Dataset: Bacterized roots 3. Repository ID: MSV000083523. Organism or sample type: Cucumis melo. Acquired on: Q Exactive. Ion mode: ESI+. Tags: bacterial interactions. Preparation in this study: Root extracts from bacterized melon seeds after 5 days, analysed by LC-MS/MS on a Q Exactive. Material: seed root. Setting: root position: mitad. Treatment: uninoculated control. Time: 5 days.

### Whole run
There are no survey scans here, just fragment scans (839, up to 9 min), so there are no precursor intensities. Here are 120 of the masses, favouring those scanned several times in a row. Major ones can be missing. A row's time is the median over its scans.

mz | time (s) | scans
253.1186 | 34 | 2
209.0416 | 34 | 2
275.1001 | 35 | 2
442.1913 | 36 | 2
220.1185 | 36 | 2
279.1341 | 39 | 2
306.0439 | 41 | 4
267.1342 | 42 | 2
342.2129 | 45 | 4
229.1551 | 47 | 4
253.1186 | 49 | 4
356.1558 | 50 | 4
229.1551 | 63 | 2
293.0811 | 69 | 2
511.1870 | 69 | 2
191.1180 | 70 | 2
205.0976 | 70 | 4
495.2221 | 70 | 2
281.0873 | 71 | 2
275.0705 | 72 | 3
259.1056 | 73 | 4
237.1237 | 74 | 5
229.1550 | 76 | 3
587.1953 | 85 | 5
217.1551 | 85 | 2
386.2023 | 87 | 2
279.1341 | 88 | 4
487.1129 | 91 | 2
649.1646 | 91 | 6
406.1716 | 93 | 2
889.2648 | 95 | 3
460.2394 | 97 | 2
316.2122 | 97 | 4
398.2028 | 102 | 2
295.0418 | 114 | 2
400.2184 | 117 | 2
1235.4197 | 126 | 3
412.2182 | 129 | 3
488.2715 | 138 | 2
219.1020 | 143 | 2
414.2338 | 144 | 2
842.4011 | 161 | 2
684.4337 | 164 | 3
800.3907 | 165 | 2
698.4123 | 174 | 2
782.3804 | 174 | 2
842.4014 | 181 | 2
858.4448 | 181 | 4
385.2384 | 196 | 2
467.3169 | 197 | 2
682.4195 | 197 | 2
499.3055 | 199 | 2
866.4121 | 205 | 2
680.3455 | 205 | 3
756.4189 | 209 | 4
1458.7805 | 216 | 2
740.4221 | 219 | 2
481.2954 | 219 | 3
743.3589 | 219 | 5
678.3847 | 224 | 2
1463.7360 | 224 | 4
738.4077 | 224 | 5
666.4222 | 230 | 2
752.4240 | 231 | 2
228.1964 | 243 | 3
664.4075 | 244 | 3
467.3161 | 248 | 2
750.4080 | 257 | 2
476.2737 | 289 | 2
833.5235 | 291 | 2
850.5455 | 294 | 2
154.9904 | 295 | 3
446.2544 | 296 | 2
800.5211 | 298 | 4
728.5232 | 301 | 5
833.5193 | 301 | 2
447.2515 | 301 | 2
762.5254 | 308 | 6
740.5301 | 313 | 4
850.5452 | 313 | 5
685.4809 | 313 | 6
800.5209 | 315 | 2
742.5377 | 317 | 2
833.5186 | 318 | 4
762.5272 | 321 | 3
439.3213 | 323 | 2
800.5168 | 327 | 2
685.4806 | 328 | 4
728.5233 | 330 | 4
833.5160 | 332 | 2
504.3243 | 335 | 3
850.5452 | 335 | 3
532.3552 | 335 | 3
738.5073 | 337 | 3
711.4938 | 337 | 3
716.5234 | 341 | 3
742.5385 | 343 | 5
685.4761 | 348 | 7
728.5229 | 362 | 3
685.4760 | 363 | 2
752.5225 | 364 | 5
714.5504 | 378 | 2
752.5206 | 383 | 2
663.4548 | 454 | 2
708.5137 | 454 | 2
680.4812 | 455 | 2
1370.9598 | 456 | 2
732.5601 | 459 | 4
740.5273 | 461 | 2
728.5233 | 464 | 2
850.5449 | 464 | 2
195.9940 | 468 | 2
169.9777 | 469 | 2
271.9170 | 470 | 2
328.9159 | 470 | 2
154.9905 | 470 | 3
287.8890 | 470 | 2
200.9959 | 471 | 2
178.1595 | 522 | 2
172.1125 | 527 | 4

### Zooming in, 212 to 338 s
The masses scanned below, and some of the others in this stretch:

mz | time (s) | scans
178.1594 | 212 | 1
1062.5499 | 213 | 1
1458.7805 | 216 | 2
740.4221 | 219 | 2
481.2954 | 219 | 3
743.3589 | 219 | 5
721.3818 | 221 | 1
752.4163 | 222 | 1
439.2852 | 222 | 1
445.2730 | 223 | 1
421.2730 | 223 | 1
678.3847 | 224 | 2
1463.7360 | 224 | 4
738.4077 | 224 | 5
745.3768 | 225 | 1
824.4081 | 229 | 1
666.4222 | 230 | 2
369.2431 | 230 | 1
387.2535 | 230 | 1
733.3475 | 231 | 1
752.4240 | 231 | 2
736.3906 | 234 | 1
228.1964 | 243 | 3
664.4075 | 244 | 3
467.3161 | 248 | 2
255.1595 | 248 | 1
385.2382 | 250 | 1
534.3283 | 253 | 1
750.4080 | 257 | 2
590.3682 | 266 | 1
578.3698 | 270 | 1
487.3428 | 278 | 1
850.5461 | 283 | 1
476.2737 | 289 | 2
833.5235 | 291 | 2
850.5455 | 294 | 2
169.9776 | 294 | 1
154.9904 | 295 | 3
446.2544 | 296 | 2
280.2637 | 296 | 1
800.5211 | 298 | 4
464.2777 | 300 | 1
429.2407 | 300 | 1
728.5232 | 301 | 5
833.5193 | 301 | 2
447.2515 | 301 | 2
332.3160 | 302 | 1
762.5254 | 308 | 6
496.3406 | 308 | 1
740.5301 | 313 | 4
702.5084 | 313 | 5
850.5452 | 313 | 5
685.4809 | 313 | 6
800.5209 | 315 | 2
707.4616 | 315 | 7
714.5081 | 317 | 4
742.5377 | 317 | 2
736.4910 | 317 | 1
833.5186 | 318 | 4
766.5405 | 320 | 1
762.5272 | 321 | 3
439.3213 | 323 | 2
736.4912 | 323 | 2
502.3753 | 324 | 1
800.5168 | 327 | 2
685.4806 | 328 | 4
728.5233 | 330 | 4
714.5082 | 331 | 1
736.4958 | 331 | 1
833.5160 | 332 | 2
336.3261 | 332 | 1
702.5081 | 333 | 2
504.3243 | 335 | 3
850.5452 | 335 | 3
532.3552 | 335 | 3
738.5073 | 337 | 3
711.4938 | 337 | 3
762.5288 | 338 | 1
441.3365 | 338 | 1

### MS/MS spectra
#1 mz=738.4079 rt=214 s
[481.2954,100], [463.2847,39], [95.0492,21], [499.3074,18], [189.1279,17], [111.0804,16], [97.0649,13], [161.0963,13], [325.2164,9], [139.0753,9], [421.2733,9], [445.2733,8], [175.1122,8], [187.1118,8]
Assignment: Level 3: C38H56O13 | [M+NH4]+ | Cucurbitacin B 2-O-beta-D-glucoside or isomer | CC(=O)OC(C)(C)C=CC(=O)C(C)(O)C1C(O)CC2(C)C3CC=C4C(CC(OC5OC(CO)C(O)C(O)C5O)C(=O)C4(C)C)C3(C)C(=O)CC12C.
Peak assignments: 95.0492 = C6H7O+ | 97.0649 = C6H9O+ | 111.0804 = C7H11O+ | 139.0753 = C8H11O2+ | 161.0963 = C11H13O+ | 175.1122 = C12H15O+ | 187.1118 = C13H15O+ | 189.1279 = C13H17O+ | 325.2164 = C22H29O2+ | 421.2733 = C28H37O3+ | 481.2954 = C30H41O5+

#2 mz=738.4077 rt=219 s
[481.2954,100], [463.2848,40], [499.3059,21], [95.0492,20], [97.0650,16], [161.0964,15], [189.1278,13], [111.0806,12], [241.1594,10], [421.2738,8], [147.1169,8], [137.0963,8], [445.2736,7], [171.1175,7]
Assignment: Formula C38H56O13, ion [M+NH4]+. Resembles Cucurbitacin B 2-O-beta-D-glucoside (CC(=O)OC(C)(C)C=CC(=O)C(C)(O)C1C(O)CC2(C)C3CC=C4C(CC(OC5OC(CO)C(O)C(O)C5O)C(=O)C4(C)C)C3(C)C(=O)CC12C) but not peak for peak; possibly an isomer.
Peak assignments: 95.0492 = C6H7O+ | 97.0650 = C6H9O+ | 111.0806 = C7H11O+ | 137.0963 = C9H13O+ | 147.1169 = C11H15+ | 161.0964 = C11H13O+ | 171.1175 = C13H15+ | 189.1278 = C13H17O+ | 241.1594 = C17H21O+ | 421.2738 = C28H37O3+ | 481.2954 = C30H41O5+

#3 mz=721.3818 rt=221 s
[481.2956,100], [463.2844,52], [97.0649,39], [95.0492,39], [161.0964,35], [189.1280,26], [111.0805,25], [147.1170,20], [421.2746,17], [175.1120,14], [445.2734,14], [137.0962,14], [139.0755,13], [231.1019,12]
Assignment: Elutes with scan 1, and the two masses fit one molecule, C38H56O13, as [M+NH4]+ there and [M+H]+ here. [M+H]+ of Cucurbitacin B 2-O-beta-D-glucoside (C38H56O13); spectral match. CC(=O)OC(C)(C)C=CC(=O)C(C)(O)C1C(O)CC2(C)C3CC=C4C(CC(OC5OC(CO)C(O)C(O)C5O)C(=O)C4(C)C)C3(C)C(=O)CC12C Stereochemistry is not determined.
Peak assignments: 95.0492 = C6H7O+ | 97.0649 = C6H9O+ | 111.0805 = C7H11O+ | 137.0962 = C9H13O+ | 139.0755 = C8H11O2+ | 147.1170 = C11H15+ | 161.0964 = C11H13O+ | 175.1120 = C12H15O+ | 189.1280 = C13H17O+ | 231.1019 = C14H15O3+ | 421.2746 = C28H37O3+ | 463.2844 = C30H39O4+ | 481.2956 = C30H41O5+

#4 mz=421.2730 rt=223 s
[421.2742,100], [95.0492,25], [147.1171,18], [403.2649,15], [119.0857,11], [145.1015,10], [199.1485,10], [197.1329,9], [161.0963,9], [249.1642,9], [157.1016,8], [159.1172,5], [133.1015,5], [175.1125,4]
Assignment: Tentative composition C28H37O3+. A better scan would help confirm this. Estimated probability 0.86.
Peak assignments: 95.0492 = C6H7O+ | 119.0857 = C9H11+ | 133.1015 = C10H13+ | 145.1015 = C11H13+ | 147.1171 = C11H15+ | 157.1016 = C12H13+ | 159.1172 = C12H15+ | 161.0963 = C11H13O+ | 175.1125 = C12H15O+ | 197.1329 = C15H17+ | 199.1485 = C15H19+ | 249.1642 = C19H21+ | 403.2649 = C28H35O2+ loss of H2O | 421.2742 = precursor

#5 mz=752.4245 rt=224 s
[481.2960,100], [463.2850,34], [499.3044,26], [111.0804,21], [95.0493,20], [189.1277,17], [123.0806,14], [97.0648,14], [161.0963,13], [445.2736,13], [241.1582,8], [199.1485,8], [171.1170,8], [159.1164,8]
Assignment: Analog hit: Cucurbitacin B 2-O-beta-D-glucoside | CC(=O)OC(C)(C)C=CC(=O)C(C)(O)C1C(O)CC2(C)C3CC=C4C(CC(OC5OC(CO)C(O)C(O)C5O)C(=O)C4(C)C)C3(C)C(=O)CC12C | [M+NH4]+ | delta +14.0157 | +CH2. That gives C39H58O13 ([M+NH4]+). Treat the relationship as a lead only.
Peak assignments: 95.0493 = C6H7O+ | 97.0648 = C6H9O+ | 111.0804 = C7H11O+ | 123.0806 = C8H11O+ | 159.1164 = C12H15+ | 161.0963 = C11H13O+ | 171.1170 = C13H15+ | 189.1277 = C13H17O+ | 199.1485 = C15H19+ | 241.1582 = C17H21O+ | 481.2960 = C30H41O5+ | 499.3044 = C30H43O6+

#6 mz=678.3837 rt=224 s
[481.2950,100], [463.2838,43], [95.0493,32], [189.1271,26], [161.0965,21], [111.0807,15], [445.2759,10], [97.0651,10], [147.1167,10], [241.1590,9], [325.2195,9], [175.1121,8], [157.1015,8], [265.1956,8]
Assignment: The ion is C36H56NO11+. Estimated probability 0.99. Likely class: Steroids and steroid derivatives.
Peak assignments: 95.0493 = C6H7O+ | 97.0651 = C6H9O+ | 111.0807 = C7H11O+ | 147.1167 = C11H15+ | 157.1015 = C12H13+ | 161.0965 = C11H13O+ | 175.1121 = C12H15O+ | 189.1271 = C13H17O+ | 241.1590 = C17H21O+ | 265.1956 = C20H25+ | 481.2950 = C30H41O5+

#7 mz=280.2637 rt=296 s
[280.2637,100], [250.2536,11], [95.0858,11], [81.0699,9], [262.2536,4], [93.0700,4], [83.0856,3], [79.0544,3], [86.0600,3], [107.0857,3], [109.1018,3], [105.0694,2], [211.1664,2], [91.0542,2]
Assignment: Tentatively the lipid SPB 18:2;O2 (C18H35NO2, [M+H-H2O]+). Estimated probability 0.58.
Peak assignments: 79.0544 = C6H7+ | 81.0699 = C6H9+ | 83.0856 = C6H11+ | 86.0600 = C4H8NO+ | 91.0542 = C7H7+ | 93.0700 = C7H9+ | 95.0858 = C7H11+ | 105.0694 = C8H9+ | 107.0857 = C8H11+ | 109.1018 = C8H13+ | 250.2536 = C17H32N+ loss of CH2O | 262.2536 = C18H32N+ loss of H2O | 280.2637 = precursor

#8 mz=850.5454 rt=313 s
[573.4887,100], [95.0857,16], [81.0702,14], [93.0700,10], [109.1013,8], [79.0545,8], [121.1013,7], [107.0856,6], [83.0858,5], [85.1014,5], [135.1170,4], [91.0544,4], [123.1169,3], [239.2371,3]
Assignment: PI 34:3, C43H77O13P, [M+NH4]+; phosphatidylinositol by its class-specific fragments. Sum composition; the individual chains are not resolved.
Peak assignments: 79.0545 = C6H7+ | 81.0702 = C6H9+ | 83.0858 = C6H11+ | 85.1014 = C6H13+ | 93.0700 = C7H9+ | 95.0857 = C7H11+ | 107.0856 = C8H11+ | 109.1013 = C8H13+ | 121.1013 = C9H13+ | 135.1170 = C10H15+ | 573.4887 = C37H65O4+

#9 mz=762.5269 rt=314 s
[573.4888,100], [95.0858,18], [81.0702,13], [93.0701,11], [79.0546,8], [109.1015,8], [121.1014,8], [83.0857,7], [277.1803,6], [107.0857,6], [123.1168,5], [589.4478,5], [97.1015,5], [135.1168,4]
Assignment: Level 3: PG 34:3 | C40H73O10P | [M+NH4]+.
Peak assignments: 79.0546 = C6H7+ | 81.0702 = C6H9+ | 83.0857 = C6H11+ | 93.0701 = C7H9+ | 95.0858 = C7H11+ | 97.1015 = C7H13+ | 107.0857 = C8H11+ | 109.1015 = C8H13+ | 121.1014 = C9H13+ | 123.1168 = C9H15+ | 135.1168 = C10H15+ | 277.1803 = C17H25O3+ | 573.4888 = C37H65O4+

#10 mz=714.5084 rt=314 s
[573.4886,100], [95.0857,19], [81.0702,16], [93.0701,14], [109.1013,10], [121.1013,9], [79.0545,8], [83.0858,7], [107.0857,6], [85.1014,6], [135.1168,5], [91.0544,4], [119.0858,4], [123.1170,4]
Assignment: Fragments are those of a phosphatidylethanolamine. Mass fits PE 34:3, C39H72NO8P, as [M+H]+.
Peak assignments: 79.0545 = C6H7+ | 81.0702 = C6H9+ | 83.0858 = C6H11+ | 85.1014 = C6H13+ | 91.0544 = C7H7+ | 93.0701 = C7H9+ | 95.0857 = C7H11+ | 107.0857 = C8H11+ | 109.1013 = C8H13+ | 119.0858 = C9H11+ | 121.1013 = C9H13+ | 135.1168 = C10H15+ | 573.4886 = C37H65O4+

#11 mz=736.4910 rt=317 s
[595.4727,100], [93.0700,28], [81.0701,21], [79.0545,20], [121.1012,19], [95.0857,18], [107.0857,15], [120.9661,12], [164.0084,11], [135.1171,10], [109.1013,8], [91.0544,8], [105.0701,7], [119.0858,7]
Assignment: Fragments are those of a phosphatidylethanolamine. Mass fits PE 36:6, C41H70NO8P, as [M+H]+.
Peak assignments: 79.0545 = C6H7+ | 81.0701 = C6H9+ | 91.0544 = C7H7+ | 93.0700 = C7H9+ | 95.0857 = C7H11+ | 105.0701 = C8H9+ | 107.0857 = C8H11+ | 109.1013 = C8H13+ | 119.0858 = C9H11+ | 121.1012 = C9H13+ | 135.1171 = C10H15+ | 595.4727 = C39H63O4+

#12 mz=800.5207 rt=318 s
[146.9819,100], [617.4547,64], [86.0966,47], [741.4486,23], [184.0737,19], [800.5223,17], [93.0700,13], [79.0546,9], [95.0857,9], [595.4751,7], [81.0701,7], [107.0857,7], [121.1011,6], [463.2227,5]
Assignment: Ion C44H76NNaO8P+, likely [M+Na]+ of C44H76NO8P; structure open. Estimated probability 0.95. Likely class: Glycerophospholipids.
Peak assignments: 79.0546 = C6H7+ | 81.0701 = C6H9+ | 86.0966 = C5H12N+ | 93.0700 = C7H9+ | 95.0857 = C7H11+ | 107.0857 = C8H11+ | 121.1011 = C9H13+ | 146.9819 = C2H5NaO4P+ | 463.2227 = C23H37NaO6P+ | 741.4486 = C41H67NaO8P+ loss of C3H9N | 800.5223 = precursor

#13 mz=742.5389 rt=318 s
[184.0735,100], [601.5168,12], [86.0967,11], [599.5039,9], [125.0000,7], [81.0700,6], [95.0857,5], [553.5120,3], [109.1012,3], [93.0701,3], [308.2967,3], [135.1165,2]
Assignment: The ion is C41H77NO8P+. Estimated probability 1.00.
Peak assignments: 81.0700 = C6H9+ | 86.0967 = C5H12N+ | 95.0857 = C7H11+ | 125.0000 = C2H6O4P+ | 184.0735 = C5H15NO4P+ | 599.5039 = C39H67O4+

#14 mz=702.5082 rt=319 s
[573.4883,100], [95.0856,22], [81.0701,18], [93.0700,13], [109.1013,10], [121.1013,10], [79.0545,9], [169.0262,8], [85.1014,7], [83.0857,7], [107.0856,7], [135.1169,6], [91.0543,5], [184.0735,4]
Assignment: The ion is C38H73NO8P+. Estimated probability 0.99. Likely class: Glycerophospholipids.
Peak assignments: 79.0545 = C6H7+ | 81.0701 = C6H9+ | 83.0857 = C6H11+ | 85.1014 = C6H13+ | 91.0543 = C7H7+ | 93.0700 = C7H9+ | 95.0856 = C7H11+ | 107.0856 = C8H11+ | 109.1013 = C8H13+ | 121.1013 = C9H13+ | 135.1169 = C10H15+ | 169.0262 = C4H10O5P+ | 184.0735 = C5H15NO4P+ | 573.4883 = C37H65O4+

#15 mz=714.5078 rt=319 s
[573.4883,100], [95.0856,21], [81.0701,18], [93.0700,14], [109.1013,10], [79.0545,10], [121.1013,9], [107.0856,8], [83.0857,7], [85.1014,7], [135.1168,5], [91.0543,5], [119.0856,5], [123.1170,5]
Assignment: [M+H]+ of PE 34:3, C39H72NO8P (rule-based lipid annotation).
Peak assignments: 79.0545 = C6H7+ | 81.0701 = C6H9+ | 83.0857 = C6H11+ | 85.1014 = C6H13+ | 91.0543 = C7H7+ | 93.0700 = C7H9+ | 95.0856 = C7H11+ | 107.0856 = C8H11+ | 109.1013 = C8H13+ | 119.0856 = C9H11+ | 121.1013 = C9H13+ | 123.1170 = C9H15+ | 135.1168 = C10H15+ | 573.4883 = C37H65O4+

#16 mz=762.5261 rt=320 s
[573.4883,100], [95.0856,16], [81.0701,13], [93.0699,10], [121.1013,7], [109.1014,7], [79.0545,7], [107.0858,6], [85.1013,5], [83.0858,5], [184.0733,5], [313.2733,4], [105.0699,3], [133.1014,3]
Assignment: PG 34:3, C40H73O10P, [M+NH4]+; phosphatidylglycerol (or its isomer BMP) by its class-specific fragments.
Peak assignments: 79.0545 = C6H7+ | 81.0701 = C6H9+ | 83.0858 = C6H11+ | 85.1013 = C6H13+ | 93.0699 = C7H9+ | 95.0856 = C7H11+ | 107.0858 = C8H11+ | 109.1014 = C8H13+ | 121.1013 = C9H13+ | 573.4883 = C37H65O4+

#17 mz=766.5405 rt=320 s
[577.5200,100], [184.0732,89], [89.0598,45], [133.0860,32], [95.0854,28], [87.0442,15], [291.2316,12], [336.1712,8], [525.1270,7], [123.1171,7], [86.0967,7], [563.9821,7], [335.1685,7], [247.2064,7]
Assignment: Tentative composition C43H77NO8P+. Estimated probability 0.51.
Peak assignments: 86.0967 = C5H12N+ | 87.0442 = C4H7O2+ | 95.0854 = C7H11+ | 123.1171 = C9H15+ | 184.0732 = C5H15NO4P+ | 247.2064 = C17H27O+ | 291.2316 = C19H31O2+ | 336.1712 = C18H27NO3P+ | 577.5200 = C37H69O4+

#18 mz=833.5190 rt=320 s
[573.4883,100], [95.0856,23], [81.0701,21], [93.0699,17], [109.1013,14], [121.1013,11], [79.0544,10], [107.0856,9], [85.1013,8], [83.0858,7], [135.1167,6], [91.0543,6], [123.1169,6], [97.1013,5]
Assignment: Comes out with scan 8, and the two masses fit one molecule, C43H77O13P, as [M+NH4]+ there and [M+H]+ here. That would make the ion C43H78O13P+.
Peak assignments: 79.0544 = C6H7+ | 81.0701 = C6H9+ | 83.0858 = C6H11+ | 85.1013 = C6H13+ | 91.0543 = C7H7+ | 93.0699 = C7H9+ | 95.0856 = C7H11+ | 97.1013 = C7H13+ | 107.0856 = C8H11+ | 109.1013 = C8H13+ | 121.1013 = C9H13+ | 123.1169 = C9H15+ | 135.1167 = C10H15+ | 573.4883 = C37H65O4+

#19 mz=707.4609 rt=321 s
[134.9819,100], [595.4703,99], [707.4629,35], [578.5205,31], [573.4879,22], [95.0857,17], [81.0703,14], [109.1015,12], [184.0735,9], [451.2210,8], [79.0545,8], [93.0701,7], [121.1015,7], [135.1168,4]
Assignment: Ion C38H69NaO8P+, likely [M+Na]+ of C38H69O8P; structure open. Estimated probability 0.94.
Peak assignments: 79.0545 = C6H7+ | 81.0703 = C6H9+ | 93.0701 = C7H9+ | 95.0857 = C7H11+ | 109.1015 = C8H13+ | 121.1015 = C9H13+ | 134.9819 = CH5NaO4P+ | 451.2210 = C22H37NaO6P+ | 707.4629 = precursor

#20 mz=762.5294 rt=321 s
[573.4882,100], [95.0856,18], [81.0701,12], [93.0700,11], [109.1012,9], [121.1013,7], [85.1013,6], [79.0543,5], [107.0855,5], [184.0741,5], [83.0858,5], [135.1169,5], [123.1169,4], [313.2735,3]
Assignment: Fragments are those of a phosphatidylglycerol (or its isomer BMP). Mass fits PG 34:3, C40H73O10P, as [M+NH4]+.
Peak assignments: 79.0543 = C6H7+ | 81.0701 = C6H9+ | 83.0858 = C6H11+ | 85.1013 = C6H13+ | 93.0700 = C7H9+ | 95.0856 = C7H11+ | 107.0855 = C8H11+ | 109.1012 = C8H13+ | 121.1013 = C9H13+ | 135.1169 = C10H15+ | 573.4882 = C37H65O4+

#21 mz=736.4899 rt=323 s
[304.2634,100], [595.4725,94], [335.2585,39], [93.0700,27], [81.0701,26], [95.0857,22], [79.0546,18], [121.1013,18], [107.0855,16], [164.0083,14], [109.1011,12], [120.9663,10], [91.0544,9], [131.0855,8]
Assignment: PE 36:6, C41H70NO8P, [M+H]+; phosphatidylethanolamine by its class-specific fragments.
Peak assignments: 79.0546 = C6H7+ | 81.0701 = C6H9+ | 91.0544 = C7H7+ | 93.0700 = C7H9+ | 95.0857 = C7H11+ | 107.0855 = C8H11+ | 109.1011 = C8H13+ | 121.1013 = C9H13+ | 131.0855 = C10H11+ | 304.2634 = C20H34NO+ | 335.2585 = C21H35O3+ | 595.4725 = C39H63O4+

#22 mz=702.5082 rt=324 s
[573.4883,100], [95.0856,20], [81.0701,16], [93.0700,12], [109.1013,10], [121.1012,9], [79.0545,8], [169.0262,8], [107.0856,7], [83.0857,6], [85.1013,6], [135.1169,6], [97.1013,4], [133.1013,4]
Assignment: The ion is C38H73NO8P+. Estimated probability 0.99.
Peak assignments: 79.0545 = C6H7+ | 81.0701 = C6H9+ | 83.0857 = C6H11+ | 85.1013 = C6H13+ | 93.0700 = C7H9+ | 95.0856 = C7H11+ | 97.1013 = C7H13+ | 107.0856 = C8H11+ | 109.1013 = C8H13+ | 121.1012 = C9H13+ | 135.1169 = C10H15+ | 169.0262 = C4H10O5P+ | 573.4883 = C37H65O4+

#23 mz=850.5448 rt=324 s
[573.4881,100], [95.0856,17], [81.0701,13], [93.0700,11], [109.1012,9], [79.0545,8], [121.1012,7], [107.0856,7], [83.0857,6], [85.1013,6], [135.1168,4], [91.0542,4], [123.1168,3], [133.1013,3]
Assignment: Level 3: PI 34:3 | C43H77O13P | [M+NH4]+.
Peak assignments: 79.0545 = C6H7+ | 81.0701 = C6H9+ | 83.0857 = C6H11+ | 85.1013 = C6H13+ | 93.0700 = C7H9+ | 95.0856 = C7H11+ | 107.0856 = C8H11+ | 109.1012 = C8H13+ | 121.1012 = C9H13+ | 135.1168 = C10H15+ | 573.4881 = C37H65O4+

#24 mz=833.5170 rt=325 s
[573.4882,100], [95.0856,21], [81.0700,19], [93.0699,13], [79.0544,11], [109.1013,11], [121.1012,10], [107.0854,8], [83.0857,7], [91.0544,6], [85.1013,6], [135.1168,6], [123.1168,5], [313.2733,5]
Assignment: Appears at about the same time as scan 8, and the two masses fit one molecule, C43H77O13P, as [M+NH4]+ there and [M+H]+ here. That would make the ion C43H78O13P+.
Peak assignments: 79.0544 = C6H7+ | 81.0700 = C6H9+ | 83.0857 = C6H11+ | 85.1013 = C6H13+ | 91.0544 = C7H7+ | 93.0699 = C7H9+ | 95.0856 = C7H11+ | 107.0854 = C8H11+ | 109.1013 = C8H13+ | 121.1012 = C9H13+ | 123.1168 = C9H15+ | 135.1168 = C10H15+ | 313.2733 = C19H37O3+ | 573.4882 = C37H65O4+

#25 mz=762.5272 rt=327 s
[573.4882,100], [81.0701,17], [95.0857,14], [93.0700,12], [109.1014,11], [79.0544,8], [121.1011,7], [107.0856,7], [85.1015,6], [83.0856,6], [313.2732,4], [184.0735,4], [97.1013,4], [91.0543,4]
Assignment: [M+NH4]+ of PG 34:3, C40H73O10P (rule-based lipid annotation).
Peak assignments: 79.0544 = C6H7+ | 81.0701 = C6H9+ | 83.0856 = C6H11+ | 85.1015 = C6H13+ | 93.0700 = C7H9+ | 95.0857 = C7H11+ | 97.1013 = C7H13+ | 107.0856 = C8H11+ | 109.1014 = C8H13+ | 121.1011 = C9H13+ | 313.2732 = C19H37O3+ | 573.4882 = C37H65O4+

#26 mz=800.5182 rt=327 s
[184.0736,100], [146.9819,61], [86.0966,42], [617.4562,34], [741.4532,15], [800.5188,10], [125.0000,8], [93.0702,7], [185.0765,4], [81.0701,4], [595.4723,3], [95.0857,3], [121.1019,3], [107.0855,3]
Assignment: The ion is C44H76NNaO8P+. Estimated probability 0.97.
Peak assignments: 81.0701 = C6H9+ | 86.0966 = C5H12N+ | 93.0702 = C7H9+ | 146.9819 = C2H5NaO4P+ | 800.5188 = precursor

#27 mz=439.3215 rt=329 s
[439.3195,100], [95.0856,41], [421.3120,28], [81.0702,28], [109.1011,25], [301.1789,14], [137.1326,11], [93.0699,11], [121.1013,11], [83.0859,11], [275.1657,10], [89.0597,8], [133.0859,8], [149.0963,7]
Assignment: The ion is C29H43O3+. Estimated probability 0.98.
Peak assignments: 81.0702 = C6H9+ | 83.0859 = C6H11+ | 93.0699 = C7H9+ | 95.0856 = C7H11+ | 109.1011 = C8H13+ | 121.1013 = C9H13+ | 137.1326 = C10H17+ | 149.0963 = C10H13O+ | 275.1657 = C17H23O3+ | 301.1789 = C19H25O3+ | 421.3120 = C29H41O2+ loss of H2O | 439.3195 = precursor
Candidates for C29H42O3 [M+H]+, with the chance of each: C=C(C)C(C=CC(C)C1CCC2C3CC(=O)C4CC(=O)CCC4(C)C3C(=O)CC12C)CC (in silico) (9%) | C=C(C)C(C=CC(C)C1CCC2C1(C)CCC1C23C=CC2(CC(=O)CCC12C)OO3)CC (in silico) (8%) | none of these (83%)

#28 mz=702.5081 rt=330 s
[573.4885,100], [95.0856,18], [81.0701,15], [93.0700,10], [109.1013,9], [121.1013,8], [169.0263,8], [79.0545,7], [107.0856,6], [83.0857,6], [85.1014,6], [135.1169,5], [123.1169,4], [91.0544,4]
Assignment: The ion is C38H73NO8P+. Estimated probability 0.99.
Peak assignments: 79.0545 = C6H7+ | 81.0701 = C6H9+ | 83.0857 = C6H11+ | 85.1014 = C6H13+ | 93.0700 = C7H9+ | 95.0856 = C7H11+ | 107.0856 = C8H11+ | 109.1013 = C8H13+ | 121.1013 = C9H13+ | 135.1169 = C10H15+ | 169.0263 = C4H10O5P+ | 573.4885 = C37H65O4+

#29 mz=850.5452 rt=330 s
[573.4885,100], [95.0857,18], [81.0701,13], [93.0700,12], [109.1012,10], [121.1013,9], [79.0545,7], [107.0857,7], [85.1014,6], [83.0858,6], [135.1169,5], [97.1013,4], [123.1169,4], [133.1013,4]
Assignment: Lipid: PI 34:3 (C43H77O13P, [M+NH4]+).
Peak assignments: 79.0545 = C6H7+ | 81.0701 = C6H9+ | 83.0858 = C6H11+ | 85.1014 = C6H13+ | 93.0700 = C7H9+ | 95.0857 = C7H11+ | 97.1013 = C7H13+ | 107.0857 = C8H11+ | 109.1012 = C8H13+ | 121.1013 = C9H13+ | 135.1169 = C10H15+ | 573.4885 = C37H65O4+

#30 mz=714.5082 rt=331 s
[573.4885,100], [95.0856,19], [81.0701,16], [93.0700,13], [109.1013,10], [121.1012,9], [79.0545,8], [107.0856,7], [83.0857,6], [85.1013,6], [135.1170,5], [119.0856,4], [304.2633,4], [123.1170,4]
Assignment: Lipid: PE 34:3 (C39H72NO8P, [M+H]+).
Peak assignments: 79.0545 = C6H7+ | 81.0701 = C6H9+ | 83.0857 = C6H11+ | 85.1013 = C6H13+ | 93.0700 = C7H9+ | 95.0856 = C7H11+ | 107.0856 = C8H11+ | 109.1013 = C8H13+ | 119.0856 = C9H11+ | 121.1012 = C9H13+ | 123.1170 = C9H15+ | 135.1170 = C10H15+ | 304.2633 = C20H34NO+ | 573.4885 = C37H65O4+

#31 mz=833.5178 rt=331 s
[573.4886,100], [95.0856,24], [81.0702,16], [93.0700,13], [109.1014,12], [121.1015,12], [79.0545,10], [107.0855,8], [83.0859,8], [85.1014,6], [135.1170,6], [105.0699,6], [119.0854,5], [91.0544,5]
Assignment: Comes out with scan 29, and the two masses fit one molecule, C43H77O13P, as [M+NH4]+ there and [M+H]+ here. The ion is then C43H78O13P+.
Peak assignments: 79.0545 = C6H7+ | 81.0702 = C6H9+ | 83.0859 = C6H11+ | 85.1014 = C6H13+ | 91.0544 = C7H7+ | 93.0700 = C7H9+ | 95.0856 = C7H11+ | 105.0699 = C8H9+ | 107.0855 = C8H11+ | 109.1014 = C8H13+ | 119.0854 = C9H11+ | 121.1015 = C9H13+ | 135.1170 = C10H15+ | 573.4886 = C37H65O4+

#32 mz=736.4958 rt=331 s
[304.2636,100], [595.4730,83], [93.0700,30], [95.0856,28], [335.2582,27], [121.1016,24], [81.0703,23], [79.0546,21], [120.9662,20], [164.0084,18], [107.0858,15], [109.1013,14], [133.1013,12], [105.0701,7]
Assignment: The ion is best explained as C41H71NO8P+.
Peak assignments: 79.0546 = C6H7+ | 81.0703 = C6H9+ | 93.0700 = C7H9+ | 95.0856 = C7H11+ | 105.0701 = C8H9+ | 107.0858 = C8H11+ | 109.1013 = C8H13+ | 121.1016 = C9H13+ | 133.1013 = C10H13+ | 304.2636 = C20H34NO+ | 335.2582 = C21H35O3+ | 595.4730 = C39H63O4+

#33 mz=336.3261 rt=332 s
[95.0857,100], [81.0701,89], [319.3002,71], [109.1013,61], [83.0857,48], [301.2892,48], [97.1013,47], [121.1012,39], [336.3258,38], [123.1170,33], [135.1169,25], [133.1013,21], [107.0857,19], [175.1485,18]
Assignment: Ion C22H42NO+, likely [M+H]+ of C22H41NO; structure open. Estimated probability 0.95.
Peak assignments: 81.0701 = C6H9+ | 83.0857 = C6H11+ | 95.0857 = C7H11+ | 97.1013 = C7H13+ | 107.0857 = C8H11+ | 109.1013 = C8H13+ | 121.1012 = C9H13+ | 123.1170 = C9H15+ | 133.1013 = C10H13+ | 135.1169 = C10H15+ | 175.1485 = C13H19+ | 301.2892 = C22H37+ loss of H2O + NH3 | 319.3002 = C22H39O+ loss of NH3 | 336.3258 = precursor

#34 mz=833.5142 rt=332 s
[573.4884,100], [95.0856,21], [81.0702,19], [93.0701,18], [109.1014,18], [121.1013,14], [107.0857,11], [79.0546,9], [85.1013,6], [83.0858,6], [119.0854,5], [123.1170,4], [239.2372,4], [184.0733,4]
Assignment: Comes out with scan 29, and the two masses fit one molecule, C43H77O13P, as [M+NH4]+ there and [M+H]+ here. So this ion is probably C43H78O13P+.
Peak assignments: 79.0546 = C6H7+ | 81.0702 = C6H9+ | 83.0858 = C6H11+ | 85.1013 = C6H13+ | 93.0701 = C7H9+ | 95.0856 = C7H11+ | 107.0857 = C8H11+ | 109.1014 = C8H13+ | 119.0854 = C9H11+ | 121.1013 = C9H13+ | 123.1170 = C9H15+ | 573.4884 = C37H65O4+

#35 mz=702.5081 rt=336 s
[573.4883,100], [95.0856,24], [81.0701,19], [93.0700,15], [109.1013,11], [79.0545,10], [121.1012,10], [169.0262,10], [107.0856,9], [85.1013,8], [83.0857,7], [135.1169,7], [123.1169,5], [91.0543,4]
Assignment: The ion is C38H73NO8P+. Estimated probability 0.99.
Peak assignments: 79.0545 = C6H7+ | 81.0701 = C6H9+ | 83.0857 = C6H11+ | 85.1013 = C6H13+ | 91.0543 = C7H7+ | 93.0700 = C7H9+ | 95.0856 = C7H11+ | 107.0856 = C8H11+ | 109.1013 = C8H13+ | 121.1012 = C9H13+ | 123.1169 = C9H15+ | 135.1169 = C10H15+ | 169.0262 = C4H10O5P+ | 573.4883 = C37H65O4+

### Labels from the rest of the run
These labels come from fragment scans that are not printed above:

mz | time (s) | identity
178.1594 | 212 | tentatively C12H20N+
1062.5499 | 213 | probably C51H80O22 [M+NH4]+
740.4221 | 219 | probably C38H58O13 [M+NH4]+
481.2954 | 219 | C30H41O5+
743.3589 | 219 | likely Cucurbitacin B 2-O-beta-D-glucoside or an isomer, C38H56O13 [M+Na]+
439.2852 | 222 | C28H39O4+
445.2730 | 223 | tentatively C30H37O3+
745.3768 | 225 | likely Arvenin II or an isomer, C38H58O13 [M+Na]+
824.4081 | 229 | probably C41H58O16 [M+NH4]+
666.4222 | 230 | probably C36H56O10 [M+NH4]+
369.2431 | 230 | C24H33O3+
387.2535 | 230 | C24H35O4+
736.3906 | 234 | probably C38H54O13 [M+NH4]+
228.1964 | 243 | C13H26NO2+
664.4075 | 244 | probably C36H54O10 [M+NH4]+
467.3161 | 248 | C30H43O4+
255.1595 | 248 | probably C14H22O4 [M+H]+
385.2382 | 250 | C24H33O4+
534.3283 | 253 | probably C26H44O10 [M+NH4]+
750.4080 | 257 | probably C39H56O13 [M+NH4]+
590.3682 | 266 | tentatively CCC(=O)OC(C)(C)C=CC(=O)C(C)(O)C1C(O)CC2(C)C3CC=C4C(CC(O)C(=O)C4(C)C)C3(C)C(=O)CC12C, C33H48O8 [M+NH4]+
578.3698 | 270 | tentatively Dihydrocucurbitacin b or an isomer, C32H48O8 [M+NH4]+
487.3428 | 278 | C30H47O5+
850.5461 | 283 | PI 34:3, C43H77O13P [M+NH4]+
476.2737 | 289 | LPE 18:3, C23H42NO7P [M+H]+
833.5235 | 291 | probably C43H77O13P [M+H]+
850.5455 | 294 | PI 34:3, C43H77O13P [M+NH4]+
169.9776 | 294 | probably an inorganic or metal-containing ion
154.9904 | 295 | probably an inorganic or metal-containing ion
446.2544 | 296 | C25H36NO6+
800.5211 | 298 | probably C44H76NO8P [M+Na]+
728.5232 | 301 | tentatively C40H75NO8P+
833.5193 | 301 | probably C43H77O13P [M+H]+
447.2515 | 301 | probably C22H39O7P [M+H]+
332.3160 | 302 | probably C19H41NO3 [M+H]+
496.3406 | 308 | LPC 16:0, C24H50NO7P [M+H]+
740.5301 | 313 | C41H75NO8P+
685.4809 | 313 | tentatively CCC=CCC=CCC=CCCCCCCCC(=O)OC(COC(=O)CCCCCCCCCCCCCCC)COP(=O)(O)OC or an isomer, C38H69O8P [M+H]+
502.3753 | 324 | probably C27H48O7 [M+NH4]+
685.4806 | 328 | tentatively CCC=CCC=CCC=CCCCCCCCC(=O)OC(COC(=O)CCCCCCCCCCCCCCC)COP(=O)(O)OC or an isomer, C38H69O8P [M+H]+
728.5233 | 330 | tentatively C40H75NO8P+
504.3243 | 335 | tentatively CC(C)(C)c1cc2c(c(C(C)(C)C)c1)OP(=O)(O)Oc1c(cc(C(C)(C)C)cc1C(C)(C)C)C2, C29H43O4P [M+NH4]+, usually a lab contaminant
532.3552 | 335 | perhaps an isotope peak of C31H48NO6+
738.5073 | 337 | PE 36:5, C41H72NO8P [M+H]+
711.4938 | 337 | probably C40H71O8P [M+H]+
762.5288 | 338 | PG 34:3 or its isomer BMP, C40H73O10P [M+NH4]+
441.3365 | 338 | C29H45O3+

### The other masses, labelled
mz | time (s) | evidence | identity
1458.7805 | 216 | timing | probably [2M+NH4]+ of the molecule that gives 721.3818 (putatively Cucurbitacin B 2-O-beta-D-glucoside or an isomer)
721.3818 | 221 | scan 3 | putatively Cucurbitacin B 2-O-beta-D-glucoside or an isomer, C38H56O13 [M+H]+
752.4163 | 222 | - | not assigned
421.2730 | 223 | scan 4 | tentatively C28H37O3+
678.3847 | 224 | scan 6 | C36H56NO11+
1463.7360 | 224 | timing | probably [2M+Na]+ of the molecule that gives 721.3818 (putatively Cucurbitacin B 2-O-beta-D-glucoside or an isomer)
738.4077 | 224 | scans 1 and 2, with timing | probably [M+NH4]+ of the molecule that gives 721.3818 (putatively Cucurbitacin B 2-O-beta-D-glucoside or an isomer)
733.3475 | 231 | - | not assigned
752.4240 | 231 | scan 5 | probably C39H58O13 [M+NH4]+
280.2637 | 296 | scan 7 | tentatively SPB 18:2;O2, C18H35NO2 [M+H-H2O]+
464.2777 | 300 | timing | probably [M+NH4]+ of the molecule that gives 447.2515 (C22H39O7P)
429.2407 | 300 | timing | probably [M+H-H2O]+ of the molecule that gives 447.2515 (C22H39O7P)
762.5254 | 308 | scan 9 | PG 34:3 or its isomer BMP, C40H73O10P [M+NH4]+
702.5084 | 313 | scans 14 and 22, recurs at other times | C38H73NO8P+ (perhaps background, or a peak's tail)
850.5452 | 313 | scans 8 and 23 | PI 34:3, C43H77O13P [M+NH4]+
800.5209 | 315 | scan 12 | probably C44H76NO8P [M+Na]+
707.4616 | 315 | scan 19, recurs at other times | probably C38H69O8P [M+Na]+ (perhaps background, or a peak's tail)
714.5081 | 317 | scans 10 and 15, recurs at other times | PE 34:3, C39H72NO8P [M+H]+ (perhaps background, or a peak's tail)
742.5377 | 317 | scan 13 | C41H77NO8P+
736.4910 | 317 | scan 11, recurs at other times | PE 36:6, C41H70NO8P [M+H]+ (perhaps background, or a peak's tail)
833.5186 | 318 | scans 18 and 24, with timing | probably [M+H]+ of the molecule that gives 850.5452 (PI 34:3)
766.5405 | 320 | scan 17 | tentatively C43H77NO8P+
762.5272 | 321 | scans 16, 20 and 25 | PG 34:3 or its isomer BMP, C40H73O10P [M+NH4]+
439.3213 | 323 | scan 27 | C29H43O3+
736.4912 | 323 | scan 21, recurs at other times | PE 36:6, C41H70NO8P [M+H]+ (perhaps background, or a peak's tail)
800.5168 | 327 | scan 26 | C44H76NNaO8P+
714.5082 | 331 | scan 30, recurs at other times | PE 34:3, C39H72NO8P [M+H]+ (perhaps background, or a peak's tail)
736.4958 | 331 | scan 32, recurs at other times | C41H71NO8P+ (perhaps background, or a peak's tail)
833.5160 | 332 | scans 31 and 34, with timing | probably [M+H]+ of the molecule that gives 850.5452 (PI 34:3)
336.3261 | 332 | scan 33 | probably C22H41NO [M+H]+
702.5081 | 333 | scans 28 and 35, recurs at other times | C38H73NO8P+ (perhaps background, or a peak's tail)
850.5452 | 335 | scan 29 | PI 34:3, C43H77O13P [M+NH4]+

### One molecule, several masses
- At 221 s, 4 masses probably come from one molecule, putatively Cucurbitacin B 2-O-beta-D-glucoside or an isomer (C38H56O13): 721.3818 [M+H]+, 738.4077 [M+NH4]+, 1463.7360 [2M+Na]+ and 1458.7805 [2M+NH4]+.
- At 301 s, 3 masses probably come from one molecule, C22H39O7P: 447.2515 [M+H]+, 464.2777 [M+NH4]+ and 429.2407 [M+H-H2O]+.
- At 313 s, 2 masses probably come from one molecule, PI 34:3 (C43H77O13P): 850.5452 [M+NH4]+ and 833.5186 [M+H]+.
- At 335 s, 2 masses probably come from one molecule, PI 34:3 (C43H77O13P): 850.5452 [M+NH4]+ and 833.5160 [M+H]+.